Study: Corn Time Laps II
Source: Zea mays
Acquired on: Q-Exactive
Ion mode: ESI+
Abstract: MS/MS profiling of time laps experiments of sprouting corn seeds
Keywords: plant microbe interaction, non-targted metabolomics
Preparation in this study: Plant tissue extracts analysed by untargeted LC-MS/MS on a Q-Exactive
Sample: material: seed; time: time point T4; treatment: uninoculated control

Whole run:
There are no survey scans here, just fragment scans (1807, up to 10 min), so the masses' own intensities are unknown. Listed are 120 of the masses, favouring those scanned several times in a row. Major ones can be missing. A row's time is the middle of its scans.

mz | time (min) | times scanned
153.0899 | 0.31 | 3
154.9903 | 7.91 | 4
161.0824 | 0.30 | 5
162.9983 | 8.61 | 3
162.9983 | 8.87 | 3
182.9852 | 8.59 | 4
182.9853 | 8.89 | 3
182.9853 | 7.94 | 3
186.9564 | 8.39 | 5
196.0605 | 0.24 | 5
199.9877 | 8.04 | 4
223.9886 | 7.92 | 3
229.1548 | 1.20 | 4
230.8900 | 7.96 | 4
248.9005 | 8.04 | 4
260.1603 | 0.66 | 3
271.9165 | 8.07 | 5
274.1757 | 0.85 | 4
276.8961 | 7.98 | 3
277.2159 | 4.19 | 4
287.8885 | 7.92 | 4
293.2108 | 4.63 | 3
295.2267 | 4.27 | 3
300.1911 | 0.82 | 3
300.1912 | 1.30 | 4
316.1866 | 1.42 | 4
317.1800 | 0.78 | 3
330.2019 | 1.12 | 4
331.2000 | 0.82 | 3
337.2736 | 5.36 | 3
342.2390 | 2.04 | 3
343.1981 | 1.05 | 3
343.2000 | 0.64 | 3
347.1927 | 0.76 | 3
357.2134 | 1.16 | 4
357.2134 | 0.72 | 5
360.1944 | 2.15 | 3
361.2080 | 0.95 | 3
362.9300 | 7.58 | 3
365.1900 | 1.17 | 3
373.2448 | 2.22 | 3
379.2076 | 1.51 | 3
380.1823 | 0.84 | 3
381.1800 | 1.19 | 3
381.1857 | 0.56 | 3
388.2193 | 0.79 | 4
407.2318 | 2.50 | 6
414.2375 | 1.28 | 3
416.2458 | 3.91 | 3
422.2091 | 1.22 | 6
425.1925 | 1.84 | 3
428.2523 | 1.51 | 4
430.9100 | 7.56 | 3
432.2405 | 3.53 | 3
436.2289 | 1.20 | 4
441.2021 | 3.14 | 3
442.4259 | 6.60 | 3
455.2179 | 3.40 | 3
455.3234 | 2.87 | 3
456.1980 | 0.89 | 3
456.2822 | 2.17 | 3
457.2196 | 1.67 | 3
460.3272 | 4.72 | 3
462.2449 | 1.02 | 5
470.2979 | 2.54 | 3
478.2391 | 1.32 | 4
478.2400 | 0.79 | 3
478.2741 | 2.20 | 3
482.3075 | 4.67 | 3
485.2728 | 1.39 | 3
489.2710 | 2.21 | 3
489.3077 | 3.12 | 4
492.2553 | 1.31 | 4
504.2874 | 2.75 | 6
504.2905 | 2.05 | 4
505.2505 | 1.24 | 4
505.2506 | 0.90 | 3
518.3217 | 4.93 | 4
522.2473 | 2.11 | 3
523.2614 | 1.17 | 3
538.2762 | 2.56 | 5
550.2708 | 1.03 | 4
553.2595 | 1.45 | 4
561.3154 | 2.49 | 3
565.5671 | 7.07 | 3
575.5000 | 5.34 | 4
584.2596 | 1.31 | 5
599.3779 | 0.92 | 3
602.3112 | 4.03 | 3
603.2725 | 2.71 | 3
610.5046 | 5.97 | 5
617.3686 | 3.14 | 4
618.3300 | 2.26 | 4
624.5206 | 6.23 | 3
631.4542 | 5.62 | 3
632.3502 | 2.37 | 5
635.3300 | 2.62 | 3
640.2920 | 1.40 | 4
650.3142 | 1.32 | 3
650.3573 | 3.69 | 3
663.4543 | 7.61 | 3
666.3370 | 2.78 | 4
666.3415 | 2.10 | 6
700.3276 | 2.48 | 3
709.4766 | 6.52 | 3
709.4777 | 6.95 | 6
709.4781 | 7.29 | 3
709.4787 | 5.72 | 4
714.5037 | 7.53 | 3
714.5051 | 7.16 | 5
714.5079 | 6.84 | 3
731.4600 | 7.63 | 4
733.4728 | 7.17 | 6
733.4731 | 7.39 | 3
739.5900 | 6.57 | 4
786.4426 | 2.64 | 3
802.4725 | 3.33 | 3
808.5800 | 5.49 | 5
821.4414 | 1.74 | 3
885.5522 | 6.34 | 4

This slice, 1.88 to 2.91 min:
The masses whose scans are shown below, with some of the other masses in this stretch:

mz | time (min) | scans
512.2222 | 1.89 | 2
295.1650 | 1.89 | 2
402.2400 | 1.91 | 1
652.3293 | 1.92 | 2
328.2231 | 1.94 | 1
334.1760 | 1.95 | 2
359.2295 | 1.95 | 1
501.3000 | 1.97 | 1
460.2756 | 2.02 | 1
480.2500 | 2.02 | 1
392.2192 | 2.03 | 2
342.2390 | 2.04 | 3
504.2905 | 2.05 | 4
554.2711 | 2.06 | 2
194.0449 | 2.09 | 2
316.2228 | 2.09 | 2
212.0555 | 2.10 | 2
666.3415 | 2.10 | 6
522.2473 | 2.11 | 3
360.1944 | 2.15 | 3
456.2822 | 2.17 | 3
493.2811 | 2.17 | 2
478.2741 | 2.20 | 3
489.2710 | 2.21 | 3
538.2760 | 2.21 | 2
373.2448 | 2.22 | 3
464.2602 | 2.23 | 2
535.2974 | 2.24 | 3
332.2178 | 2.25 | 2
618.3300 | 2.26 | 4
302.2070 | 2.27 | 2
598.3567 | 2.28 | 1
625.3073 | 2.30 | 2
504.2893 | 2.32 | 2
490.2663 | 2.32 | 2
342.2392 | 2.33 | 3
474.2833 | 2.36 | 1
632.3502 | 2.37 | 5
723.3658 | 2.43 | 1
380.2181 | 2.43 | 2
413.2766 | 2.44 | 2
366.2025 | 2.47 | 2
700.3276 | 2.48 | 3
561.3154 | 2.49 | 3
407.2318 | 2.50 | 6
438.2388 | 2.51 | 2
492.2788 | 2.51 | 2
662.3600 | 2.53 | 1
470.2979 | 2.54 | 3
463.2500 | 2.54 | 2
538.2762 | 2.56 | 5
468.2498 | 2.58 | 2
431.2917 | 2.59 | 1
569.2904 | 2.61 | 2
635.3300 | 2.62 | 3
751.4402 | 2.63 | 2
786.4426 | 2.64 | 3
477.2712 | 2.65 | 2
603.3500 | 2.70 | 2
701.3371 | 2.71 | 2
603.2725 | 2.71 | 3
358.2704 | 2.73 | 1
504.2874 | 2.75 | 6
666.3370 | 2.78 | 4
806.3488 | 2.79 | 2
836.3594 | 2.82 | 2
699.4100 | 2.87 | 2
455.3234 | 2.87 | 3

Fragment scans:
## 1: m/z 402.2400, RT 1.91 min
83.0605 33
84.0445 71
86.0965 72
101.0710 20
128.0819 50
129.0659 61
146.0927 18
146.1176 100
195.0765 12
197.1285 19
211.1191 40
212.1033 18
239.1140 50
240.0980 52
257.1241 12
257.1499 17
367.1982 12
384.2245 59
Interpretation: Fragments with one fitting formula: 129.0659 C5H9N2O2+, 101.0710 C4H9N2O+, 86.0965 C5H12N+, 84.0445 C4H6NO+, 83.0605 C4H7N2+. Candidate ion formulas, none certain: C22H32N3O4+ 0.25; C19H36N3O4S+ 0.11.

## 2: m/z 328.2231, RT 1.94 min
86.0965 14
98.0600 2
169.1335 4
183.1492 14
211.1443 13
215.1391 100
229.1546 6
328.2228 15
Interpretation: Ion C16H30N3O4+, likely [M+H]+ of C16H29N3O4; structure open. Estimated probability 1.00.
Possible structures for C16H29N3O4 [M+H]+ (probability):
  Ile-Pro-Val, CCC(C)C(N)C(=O)N1CCCC1C(=O)NC(C(=O)O)C(C)C 0.45
  Leu-Pro-Val, CC(C)CC(N)C(=O)N1CCCC1C(=O)NC(C(=O)O)C(C)C 0.07
  other 0.48
Peak formulas, by exact mass:
  328.2228 C16H30N3O4+ precursor
  229.1546 C11H21N2O3+
  215.1391 C10H19N2O3+
  211.1443 C11H19N2O2+
  183.1492 C10H19N2O+
  169.1335 C9H17N2O+
  86.0965 C5H12N+

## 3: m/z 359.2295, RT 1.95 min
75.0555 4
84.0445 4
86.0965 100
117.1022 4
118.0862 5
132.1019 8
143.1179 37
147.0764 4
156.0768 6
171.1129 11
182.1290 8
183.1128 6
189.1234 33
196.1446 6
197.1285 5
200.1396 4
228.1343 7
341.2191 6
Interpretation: Ion C16H31N4O5+, likely [M+H]+ of C16H30N4O5; structure open. Estimated probability 0.97.
Peak formulas, by exact mass:
  341.2191 C16H29N4O4+
  228.1343 C10H18N3O3+
  197.1285 C10H17N2O2+
  196.1446 C10H18N3O+
  189.1234 C8H17N2O3+
  183.1128 C9H15N2O2+
  182.1290 C9H16N3O+
  171.1129 C8H15N2O2+
  156.0768 C6H10N3O2+
  147.0764 C5H11N2O3+
  143.1179 C7H15N2O+
  132.1019 C6H14NO2+
  118.0862 C5H12NO2+
  86.0965 C5H12N+

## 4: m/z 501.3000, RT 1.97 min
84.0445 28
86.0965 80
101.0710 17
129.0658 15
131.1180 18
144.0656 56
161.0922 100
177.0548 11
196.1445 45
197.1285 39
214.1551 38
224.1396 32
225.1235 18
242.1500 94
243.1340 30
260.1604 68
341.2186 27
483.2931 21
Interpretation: Tentative composition C22H41N6O7+. A better scan would help confirm this. Estimated probability 0.50.
Peak formulas, by exact mass:
  483.2931 C22H39N6O6+
  341.2186 C16H29N4O4+
  260.1604 C11H22N3O4+
  242.1500 C11H20N3O3+
  225.1235 C11H17N2O3+
  224.1396 C11H18N3O2+
  214.1551 C10H20N3O2+
  197.1285 C10H17N2O2+
  196.1445 C10H18N3O+
  177.0548 C10H9O3+
  161.0922 C6H13N2O3+
  144.0656 C6H10NO3+
  131.1180 C6H15N2O+
  129.0658 C5H9N2O2+
  101.0710 C4H9N2O+
  86.0965 C5H12N+
  84.0445 C4H6NO+

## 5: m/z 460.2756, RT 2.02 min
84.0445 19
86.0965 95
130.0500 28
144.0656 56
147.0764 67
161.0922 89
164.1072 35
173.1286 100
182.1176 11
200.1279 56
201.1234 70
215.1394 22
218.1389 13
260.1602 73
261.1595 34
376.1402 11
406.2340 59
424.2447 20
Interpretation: Ion C20H38N5O7+, likely [M+H]+ of C20H37N5O7; structure open. Estimated probability 0.96.
Peak formulas, by exact mass:
  260.1602 C11H22N3O4+
  215.1394 C10H19N2O3+
  201.1234 C9H17N2O3+
  200.1279 C10H18NO3+
  182.1176 C10H16NO2+
  173.1286 C8H17N2O2+
  164.1072 C10H14NO+
  161.0922 C6H13N2O3+
  147.0764 C5H11N2O3+
  144.0656 C6H10NO3+
  130.0500 C5H8NO3+
  86.0965 C5H12N+
  84.0445 C4H6NO+

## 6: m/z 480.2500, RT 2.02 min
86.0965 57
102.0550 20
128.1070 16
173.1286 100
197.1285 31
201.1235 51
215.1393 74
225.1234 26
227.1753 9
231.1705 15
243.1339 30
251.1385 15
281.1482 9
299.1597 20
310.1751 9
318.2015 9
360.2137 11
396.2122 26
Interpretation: Fragments with one fitting formula: 102.0550 C4H8NO2+, 86.0965 C5H12N+. Candidate ion formulas, none certain: C27H34N3O5+ 0.12.

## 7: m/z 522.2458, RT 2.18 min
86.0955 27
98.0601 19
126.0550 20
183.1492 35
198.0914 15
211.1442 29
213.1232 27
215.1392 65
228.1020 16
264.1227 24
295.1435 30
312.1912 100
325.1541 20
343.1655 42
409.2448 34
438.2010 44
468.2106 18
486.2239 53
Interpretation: Ion C22H40N3O9S+, likely [M+H]+ of C22H39N3O9S; structure open. A better scan would help confirm this. Estimated probability 0.75.
Possible structures for C22H39N3O9S [M+H]+ (probability):
  CSCCC(NC(=O)C1CCCN1C(=O)C(CC(C)C)NCC(=O)C(O)C(O)C(O)CO)C(=O)O (in silico) 0.10
  other 0.90
Peak formulas, by exact mass:
  409.2448 C19H37O9+
  343.1655 C19H23N2O4+
  325.1541 C19H21N2O3+
  312.1912 C15H26N3O4+
  264.1227 C14H18NO4+
  215.1392 C10H19N2O3+
  213.1232 C10H17N2O3+
  211.1442 C11H19N2O2+
  183.1492 C10H19N2O+
  126.0550 C6H8NO2+
  98.0601 C5H8NO+
  86.0955 C5H12N+

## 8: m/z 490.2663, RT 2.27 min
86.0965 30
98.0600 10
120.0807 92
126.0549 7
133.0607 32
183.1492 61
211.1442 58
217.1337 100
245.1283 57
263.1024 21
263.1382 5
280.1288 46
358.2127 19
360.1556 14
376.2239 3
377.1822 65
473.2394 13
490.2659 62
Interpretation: Ion C24H36N5O6+, likely [M+H]+ of C24H35N5O6; structure open. Estimated probability 1.00.
Possible structures for C24H35N5O6 [M+H]+ (probability):
  CC(C)CC(N)C(=O)N1CCCC1C(=O)NC(Cc1ccccc1)C(=O)NC(CC(N)=O)C(=O)O (in silico) 0.15
  CCC(C)C(N)C(=O)N1CCCC1C(=O)NC(Cc1ccccc1)C(=O)NC(CC(N)=O)C(=O)O (in silico) 0.06
  other 0.79
Peak formulas, by exact mass:
  490.2659 C24H36N5O6+ precursor
  473.2394 C24H33N4O6+
  377.1822 C18H25N4O5+
  360.1556 C18H22N3O5+
  358.2127 C20H28N3O3+
  280.1288 C13H18N3O4+
  263.1382 C14H19N2O3+
  263.1024 C13H15N2O4+
  245.1283 C14H17N2O2+
  217.1337 C13H17N2O+
  211.1442 C11H19N2O2+
  183.1492 C10H19N2O+
  133.0607 C4H9N2O3+
  126.0549 C6H8NO2+
  120.0807 C8H10N+
  98.0600 C5H8NO+
  86.0965 C5H12N+

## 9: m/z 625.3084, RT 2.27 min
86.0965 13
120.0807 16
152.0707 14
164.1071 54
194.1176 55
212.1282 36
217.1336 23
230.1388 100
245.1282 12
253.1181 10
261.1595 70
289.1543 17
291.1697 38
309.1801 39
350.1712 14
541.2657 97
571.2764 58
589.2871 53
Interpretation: Ion C29H45N4O11+, likely [M+H]+ of C29H44N4O11; structure open. Estimated probability 0.97.
Possible structures for C29H44N4O11 [M+H]+ (probability):
  CC(C)CC(NCC(=O)C(O)C(O)C(O)CO)C(=O)N1CCCC1C(=O)NC(Cc1ccccc1)C(=O)NC(CO)C(=O)O (in silico) 0.11
  other 0.89
Peak formulas, by exact mass:
  589.2871 C29H41N4O9+
  571.2764 C29H39N4O8+
  350.1712 C17H24N3O5+
  309.1801 C16H25N2O4+
  291.1697 C16H23N2O3+
  289.1543 C16H21N2O3+
  261.1595 C15H21N2O2+
  253.1181 C12H17N2O4+
  245.1282 C14H17N2O2+
  230.1388 C11H20NO4+
  217.1336 C13H17N2O+
  212.1282 C11H18NO3+
  194.1176 C11H16NO2+
  164.1071 C10H14NO+
  152.0707 C8H10NO2+
  120.0807 C8H10N+
  86.0965 C5H12N+

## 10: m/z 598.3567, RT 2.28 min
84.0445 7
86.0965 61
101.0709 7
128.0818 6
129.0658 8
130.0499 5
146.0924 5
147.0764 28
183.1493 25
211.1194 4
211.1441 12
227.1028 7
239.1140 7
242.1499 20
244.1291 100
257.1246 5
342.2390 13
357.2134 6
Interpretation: Ion C27H48N7O8+, likely [M+H]+ of C27H47N7O8; structure open. A better scan would help confirm this. Estimated probability 0.85.
Peak formulas, by exact mass:
  357.2134 C16H29N4O5+
  244.1291 C10H18N3O4+
  242.1499 C11H20N3O3+
  211.1441 C11H19N2O2+
  211.1194 C9H15N4O2+
  183.1493 C10H19N2O+
  147.0764 C5H11N2O3+
  146.0924 C5H12N3O2+
  130.0499 C5H8NO3+
  129.0658 C5H9N2O2+
  128.0818 C5H10N3O+
  101.0709 C4H9N2O+
  86.0965 C5H12N+
  84.0445 C4H6NO+

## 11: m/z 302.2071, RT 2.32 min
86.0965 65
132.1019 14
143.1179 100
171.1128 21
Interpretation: Ion C14H28N3O4+, likely [M+H]+ of C14H27N3O4; structure open. Estimated probability 0.99.
Possible structures for C14H27N3O4 [M+H]+ (probability):
  Gly-Ile-Ile, CCC(C)C(NC(=O)C(NC(=O)CN)C(C)CC)C(=O)O 0.17
  Gly-Leu-Ile, CCC(C)C(NC(=O)C(CC(C)C)NC(=O)CN)C(=O)O 0.05
  Gly-Ile-Leu, CCC(C)C(NC(=O)CN)C(=O)NC(CC(C)C)C(=O)O 0.04
  other 0.74
Peak formulas, by exact mass:
  171.1128 C8H15N2O2+
  143.1179 C7H15N2O+
  132.1019 C6H14NO2+
  86.0965 C5H12N+

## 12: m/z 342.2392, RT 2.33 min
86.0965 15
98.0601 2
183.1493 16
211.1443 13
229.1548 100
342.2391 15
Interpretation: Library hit: diprotin A; C17H31N3O4; [M+H]+; CCC(C)C(N)C(=O)N1CCCC1C(=O)NC(C(=O)O)C(C)CC. Regioisomers cannot be ruled out by MS2.
Peak formulas, by exact mass:
  342.2391 C17H32N3O4+ precursor
  229.1548 C11H21N2O3+
  211.1443 C11H19N2O2+
  183.1493 C10H19N2O+
  98.0601 C5H8NO+
  86.0965 C5H12N+

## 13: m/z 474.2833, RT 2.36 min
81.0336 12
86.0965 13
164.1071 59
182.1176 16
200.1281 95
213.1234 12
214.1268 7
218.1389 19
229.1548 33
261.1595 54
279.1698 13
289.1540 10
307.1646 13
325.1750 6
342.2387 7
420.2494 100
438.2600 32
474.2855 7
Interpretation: Fragments with one fitting formula: 86.0965 C5H12N+.

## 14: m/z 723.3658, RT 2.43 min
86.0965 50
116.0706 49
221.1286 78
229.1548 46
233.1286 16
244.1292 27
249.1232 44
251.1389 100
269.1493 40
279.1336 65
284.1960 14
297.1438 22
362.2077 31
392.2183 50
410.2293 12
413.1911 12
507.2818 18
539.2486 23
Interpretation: Fragments with one fitting formula: 116.0706 C5H10NO2+, 86.0965 C5H12N+.

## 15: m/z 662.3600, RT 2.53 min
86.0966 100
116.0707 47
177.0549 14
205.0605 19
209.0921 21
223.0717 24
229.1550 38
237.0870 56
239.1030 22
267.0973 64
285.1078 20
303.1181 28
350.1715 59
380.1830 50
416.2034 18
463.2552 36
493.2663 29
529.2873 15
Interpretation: Fragments with one fitting formula: 116.0707 C5H10NO2+, 86.0966 C5H12N+.

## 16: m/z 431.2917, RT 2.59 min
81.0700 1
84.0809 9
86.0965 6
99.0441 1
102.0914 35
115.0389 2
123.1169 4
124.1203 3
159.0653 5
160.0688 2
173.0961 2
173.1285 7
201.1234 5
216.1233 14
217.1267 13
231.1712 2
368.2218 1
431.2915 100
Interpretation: Ion C25H39N2O4+, likely [M+H]+ of C25H38N2O4; structure open. A better scan would help confirm this. Estimated probability 0.71.
Possible structures for C25H38N2O4 [M+H]+ (probability):
  CN(C)CC(O)COc1ccc(C(C)(C)c2ccc(OCC(O)CN(C)C)cc2)cc1 0.16
  COc1ccc(CCN(C)CCCN(C)CCc2ccc(OC)c(OC)c2)cc1OC 0.07
  CNCCC(O)COc1ccc(C(C)(C)c2ccc(OCC(O)CCNC)cc2)cc1 0.05
  other 0.72
Peak formulas, by exact mass:
  431.2915 C25H39N2O4+ precursor
  368.2218 C23H30NO3+
  231.1712 C11H23N2O3+
  216.1233 C10H18NO4+
  201.1234 C9H17N2O3+
  173.1285 C8H17N2O2+
  173.0961 C12H13O+
  159.0653 C7H11O4+
  123.1169 C9H15+
  115.0389 C5H7O3+
  102.0914 C5H12NO+
  99.0441 C5H7O2+
  86.0965 C5H12N+
  84.0809 C5H10N+

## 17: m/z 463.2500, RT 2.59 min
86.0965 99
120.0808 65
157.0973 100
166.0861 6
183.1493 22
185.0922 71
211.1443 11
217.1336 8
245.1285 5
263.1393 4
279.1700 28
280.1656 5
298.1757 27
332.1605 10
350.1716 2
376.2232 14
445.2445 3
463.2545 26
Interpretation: Fragments with one fitting formula: 120.0808 C8H10N+, 86.0965 C5H12N+.

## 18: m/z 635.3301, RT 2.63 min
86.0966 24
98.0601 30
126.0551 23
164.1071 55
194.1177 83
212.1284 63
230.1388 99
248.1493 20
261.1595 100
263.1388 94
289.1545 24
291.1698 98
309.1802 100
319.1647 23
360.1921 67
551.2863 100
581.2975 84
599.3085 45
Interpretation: Mass differences fit 2 H2O to 599.3085, 3 H2O to 581.2975. Fragments with one fitting formula: 86.0966 C5H12N+.

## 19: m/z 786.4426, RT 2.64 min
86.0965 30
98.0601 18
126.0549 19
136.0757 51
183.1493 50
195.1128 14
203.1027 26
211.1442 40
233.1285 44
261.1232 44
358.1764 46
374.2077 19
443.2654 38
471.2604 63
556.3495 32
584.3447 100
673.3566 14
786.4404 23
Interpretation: Tentative composition C39H60N7O10+. Estimated probability 0.58.
Peak formulas, by exact mass:
  786.4404 C39H60N7O10+ precursor
  261.1232 C14H17N2O3+
  233.1285 C13H17N2O2+
  211.1442 C11H19N2O2+
  203.1027 C8H15N2O4+
  195.1128 C10H15N2O2+
  183.1493 C10H19N2O+
  136.0757 C8H10NO+
  126.0549 C6H8NO2+
  98.0601 C5H8NO+
  86.0965 C5H12N+

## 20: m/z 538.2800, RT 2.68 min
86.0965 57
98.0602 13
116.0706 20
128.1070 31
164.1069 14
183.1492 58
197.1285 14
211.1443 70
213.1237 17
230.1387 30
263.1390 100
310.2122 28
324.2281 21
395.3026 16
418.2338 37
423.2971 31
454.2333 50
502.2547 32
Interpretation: Fragments with one fitting formula: 116.0706 C5H10NO2+, 86.0965 C5H12N+.

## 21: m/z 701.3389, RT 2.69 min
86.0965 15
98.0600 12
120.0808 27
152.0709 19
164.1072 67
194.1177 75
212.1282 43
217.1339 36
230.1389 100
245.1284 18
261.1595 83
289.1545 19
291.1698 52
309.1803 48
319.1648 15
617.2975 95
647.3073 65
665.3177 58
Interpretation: Mass differences fit 2 H2O to 665.3177, 3 H2O to 647.3073. Fragments with one fitting formula: 152.0709 C8H10NO2+, 120.0808 C8H10N+, 86.0965 C5H12N+. Candidate ion formulas, none certain: C35H49N4O11+ 0.14.

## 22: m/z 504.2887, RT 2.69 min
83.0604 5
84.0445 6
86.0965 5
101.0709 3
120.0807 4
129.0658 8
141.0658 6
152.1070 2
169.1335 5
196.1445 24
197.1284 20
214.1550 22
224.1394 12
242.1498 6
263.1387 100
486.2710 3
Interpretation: Tentative composition C23H42N3O9+. A better scan would help confirm this. Estimated probability 0.73.
Peak formulas, by exact mass:
  263.1387 C14H19N2O3+
  242.1498 C11H20N3O3+
  224.1394 C11H18N3O2+
  214.1550 C10H20N3O2+
  197.1284 C10H17N2O2+
  196.1445 C10H18N3O+
  169.1335 C9H17N2O+
  141.0658 C6H9N2O2+
  129.0658 C5H9N2O2+
  86.0965 C5H12N+
  84.0445 C4H6NO+
  83.0604 C4H7N2+

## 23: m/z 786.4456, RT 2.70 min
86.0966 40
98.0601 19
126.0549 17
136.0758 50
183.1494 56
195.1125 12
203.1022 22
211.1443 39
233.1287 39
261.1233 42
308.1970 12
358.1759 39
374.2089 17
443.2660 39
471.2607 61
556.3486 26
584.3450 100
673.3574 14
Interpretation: Tentative composition C39H60N7O10+. Estimated probability 0.58.
Peak formulas, by exact mass:
  308.1970 C16H26N3O3+
  261.1233 C14H17N2O3+
  233.1287 C13H17N2O2+
  211.1443 C11H19N2O2+
  203.1022 C8H15N2O4+
  195.1125 C10H15N2O2+
  183.1494 C10H19N2O+
  136.0758 C8H10NO+
  126.0549 C6H8NO2+
  98.0601 C5H8NO+
  86.0966 C5H12N+

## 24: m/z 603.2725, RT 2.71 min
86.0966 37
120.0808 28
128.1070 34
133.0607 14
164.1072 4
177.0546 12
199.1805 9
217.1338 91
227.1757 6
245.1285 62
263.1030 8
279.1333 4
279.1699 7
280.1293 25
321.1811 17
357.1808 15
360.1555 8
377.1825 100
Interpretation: Fragments with one fitting formula: 120.0808 C8H10N+, 86.0966 C5H12N+.

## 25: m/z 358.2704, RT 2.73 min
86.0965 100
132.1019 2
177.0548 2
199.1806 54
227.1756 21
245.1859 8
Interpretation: Ion C18H36N3O4+, likely [M+H]+ of C18H35N3O4; structure open. Estimated probability 0.99.
Possible structures for C18H35N3O4 [M+H]+ (probability):
  Leu-leu-leu, CC(C)CC(N)C(=O)NC(CC(C)C)C(=O)NC(CC(C)C)C(=O)O 0.15
  Ile-Ile-Ile, CCC(C)C(N)C(=O)NC(C(=O)NC(C(=O)O)C(C)CC)C(C)CC 0.04
  other 0.81
Peak formulas, by exact mass:
  245.1859 C12H25N2O3+
  227.1756 C12H23N2O2+
  199.1806 C11H23N2O+
  86.0965 C5H12N+

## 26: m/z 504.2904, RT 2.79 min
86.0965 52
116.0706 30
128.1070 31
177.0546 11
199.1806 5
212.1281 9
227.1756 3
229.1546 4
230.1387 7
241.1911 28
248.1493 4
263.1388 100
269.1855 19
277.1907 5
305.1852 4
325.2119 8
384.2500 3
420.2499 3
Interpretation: Ion C23H42N3O9+, likely [M+H]+ of C23H41N3O9; structure open. Estimated probability 0.79.
Peak formulas, by exact mass:
  325.2119 C17H29N2O4+
  277.1907 C16H25N2O2+
  269.1855 C14H25N2O3+
  263.1388 C14H19N2O3+
  241.1911 C13H25N2O2+
  230.1387 C11H20NO4+
  212.1281 C11H18NO3+
  199.1806 C11H23N2O+
  177.0546 C10H9O3+
  128.1070 C7H14NO+
  116.0706 C5H10NO2+
  86.0965 C5H12N+

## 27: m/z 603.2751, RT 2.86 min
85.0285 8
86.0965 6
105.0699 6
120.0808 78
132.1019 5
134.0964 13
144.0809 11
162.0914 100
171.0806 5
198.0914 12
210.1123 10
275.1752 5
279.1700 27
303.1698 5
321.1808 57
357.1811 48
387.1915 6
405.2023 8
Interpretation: Tentative composition C27H43N2O13+. Estimated probability 0.59.
Peak formulas, by exact mass:
  405.2023 C21H29N2O6+
  321.1808 C17H25N2O4+
  303.1698 C17H23N2O3+
  279.1700 C15H23N2O3+
  275.1752 C16H23N2O2+
  210.1123 C11H16NO3+
  198.0914 C13H12NO+
  171.0806 C12H11O+
  162.0914 C10H12NO+
  144.0809 C10H10N+
  134.0964 C9H12N+
  132.1019 C6H14NO2+
  120.0808 C8H10N+
  105.0699 C8H9+
  86.0965 C5H12N+
  85.0285 C4H5O2+

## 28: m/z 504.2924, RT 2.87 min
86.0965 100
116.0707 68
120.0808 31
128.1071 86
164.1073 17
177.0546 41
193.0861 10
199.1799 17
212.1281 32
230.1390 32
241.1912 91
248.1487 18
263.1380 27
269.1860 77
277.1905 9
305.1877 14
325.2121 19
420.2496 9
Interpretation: Ion C23H42N3O9+, likely [M+H]+ of C23H41N3O9; structure open. Estimated probability 0.78.
Peak formulas, by exact mass:
  420.2496 C22H34N3O5+
  325.2121 C17H29N2O4+
  277.1905 C16H25N2O2+
  269.1860 C14H25N2O3+
  263.1380 C14H19N2O3+
  248.1487 C11H22NO5+
  241.1912 C13H25N2O2+
  230.1390 C11H20NO4+
  212.1281 C11H18NO3+
  199.1799 C11H23N2O+
  193.0861 C11H13O3+
  177.0546 C10H9O3+
  164.1073 C10H14NO+
  128.1071 C7H14NO+
  120.0808 C8H10N+
  116.0707 C5H10NO2+
  86.0965 C5H12N+

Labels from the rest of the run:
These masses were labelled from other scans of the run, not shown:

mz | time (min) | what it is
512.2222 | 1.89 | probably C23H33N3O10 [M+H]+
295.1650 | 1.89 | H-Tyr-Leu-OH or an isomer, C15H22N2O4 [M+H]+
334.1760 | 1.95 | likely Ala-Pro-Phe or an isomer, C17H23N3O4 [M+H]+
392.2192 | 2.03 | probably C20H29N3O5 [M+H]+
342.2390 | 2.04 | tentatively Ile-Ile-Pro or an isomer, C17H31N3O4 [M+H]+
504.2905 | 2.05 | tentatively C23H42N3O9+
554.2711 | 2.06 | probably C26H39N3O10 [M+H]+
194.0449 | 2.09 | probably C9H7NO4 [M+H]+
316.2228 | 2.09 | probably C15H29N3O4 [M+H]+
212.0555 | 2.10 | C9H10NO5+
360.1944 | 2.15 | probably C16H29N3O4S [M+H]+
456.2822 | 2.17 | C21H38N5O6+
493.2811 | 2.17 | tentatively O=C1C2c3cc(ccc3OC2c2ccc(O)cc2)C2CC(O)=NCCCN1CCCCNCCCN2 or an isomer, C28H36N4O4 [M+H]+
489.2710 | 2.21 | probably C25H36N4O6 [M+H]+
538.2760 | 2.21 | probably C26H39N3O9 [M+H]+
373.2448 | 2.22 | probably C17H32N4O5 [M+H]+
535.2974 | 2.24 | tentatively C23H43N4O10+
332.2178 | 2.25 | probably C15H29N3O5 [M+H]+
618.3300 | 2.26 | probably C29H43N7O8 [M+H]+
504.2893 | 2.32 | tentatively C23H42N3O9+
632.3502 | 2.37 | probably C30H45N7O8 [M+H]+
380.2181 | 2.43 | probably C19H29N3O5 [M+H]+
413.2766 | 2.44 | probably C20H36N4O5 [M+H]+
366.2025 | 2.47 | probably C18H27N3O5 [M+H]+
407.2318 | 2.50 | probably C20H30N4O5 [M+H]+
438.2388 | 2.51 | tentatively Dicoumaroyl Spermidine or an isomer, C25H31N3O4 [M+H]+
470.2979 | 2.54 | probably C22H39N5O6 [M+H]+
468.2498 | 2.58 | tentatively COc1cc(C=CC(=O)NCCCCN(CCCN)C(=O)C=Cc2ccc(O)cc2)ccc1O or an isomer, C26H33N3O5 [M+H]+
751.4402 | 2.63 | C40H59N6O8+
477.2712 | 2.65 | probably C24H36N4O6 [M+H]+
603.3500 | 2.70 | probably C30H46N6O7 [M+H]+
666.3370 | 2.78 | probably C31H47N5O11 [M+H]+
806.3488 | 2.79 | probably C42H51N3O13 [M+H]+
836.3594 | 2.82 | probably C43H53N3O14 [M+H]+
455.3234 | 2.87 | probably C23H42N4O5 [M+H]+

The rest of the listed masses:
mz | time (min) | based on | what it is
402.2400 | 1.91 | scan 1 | unassigned
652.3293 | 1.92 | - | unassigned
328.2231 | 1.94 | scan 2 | probably C16H29N3O4 [M+H]+
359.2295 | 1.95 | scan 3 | probably C16H30N4O5 [M+H]+
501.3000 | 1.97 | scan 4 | tentatively C22H41N6O7+
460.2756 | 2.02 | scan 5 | probably C20H37N5O7 [M+H]+
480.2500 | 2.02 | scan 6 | unassigned
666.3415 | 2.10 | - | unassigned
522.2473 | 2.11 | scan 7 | probably C22H39N3O9S [M+H]+
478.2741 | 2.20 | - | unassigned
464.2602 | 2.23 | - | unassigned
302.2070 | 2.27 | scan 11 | probably C14H27N3O4 [M+H]+
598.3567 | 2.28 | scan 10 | probably C27H47N7O8 [M+H]+
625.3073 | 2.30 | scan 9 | probably C29H44N4O11 [M+H]+
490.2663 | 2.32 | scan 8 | probably C24H35N5O6 [M+H]+
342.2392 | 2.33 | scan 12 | putatively diprotin A or an isomer, C17H31N3O4 [M+H]+
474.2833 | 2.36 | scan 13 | unassigned
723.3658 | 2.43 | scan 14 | unassigned
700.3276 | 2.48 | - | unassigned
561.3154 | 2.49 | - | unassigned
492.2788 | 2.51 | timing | probably [M+Na]+ of the molecule that gives 470.2979 (C22H39N5O6)
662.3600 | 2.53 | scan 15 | unassigned
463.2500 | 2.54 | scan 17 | unassigned
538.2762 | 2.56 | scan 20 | unassigned
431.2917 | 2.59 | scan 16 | probably C25H38N2O4 [M+H]+
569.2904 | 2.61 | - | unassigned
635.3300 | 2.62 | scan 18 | unassigned
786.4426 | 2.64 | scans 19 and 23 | tentatively C39H60N7O10+
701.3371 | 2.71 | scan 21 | unassigned
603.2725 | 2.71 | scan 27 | tentatively C27H43N2O13+
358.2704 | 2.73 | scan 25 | probably C18H35N3O4 [M+H]+
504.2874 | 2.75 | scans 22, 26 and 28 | probably C23H41N3O9 [M+H]+
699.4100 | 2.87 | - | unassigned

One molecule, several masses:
- At 2.54 min, 2 masses probably come from one molecule, C22H39N5O6: 470.2979 [M+H]+ and 492.2788 [M+Na]+.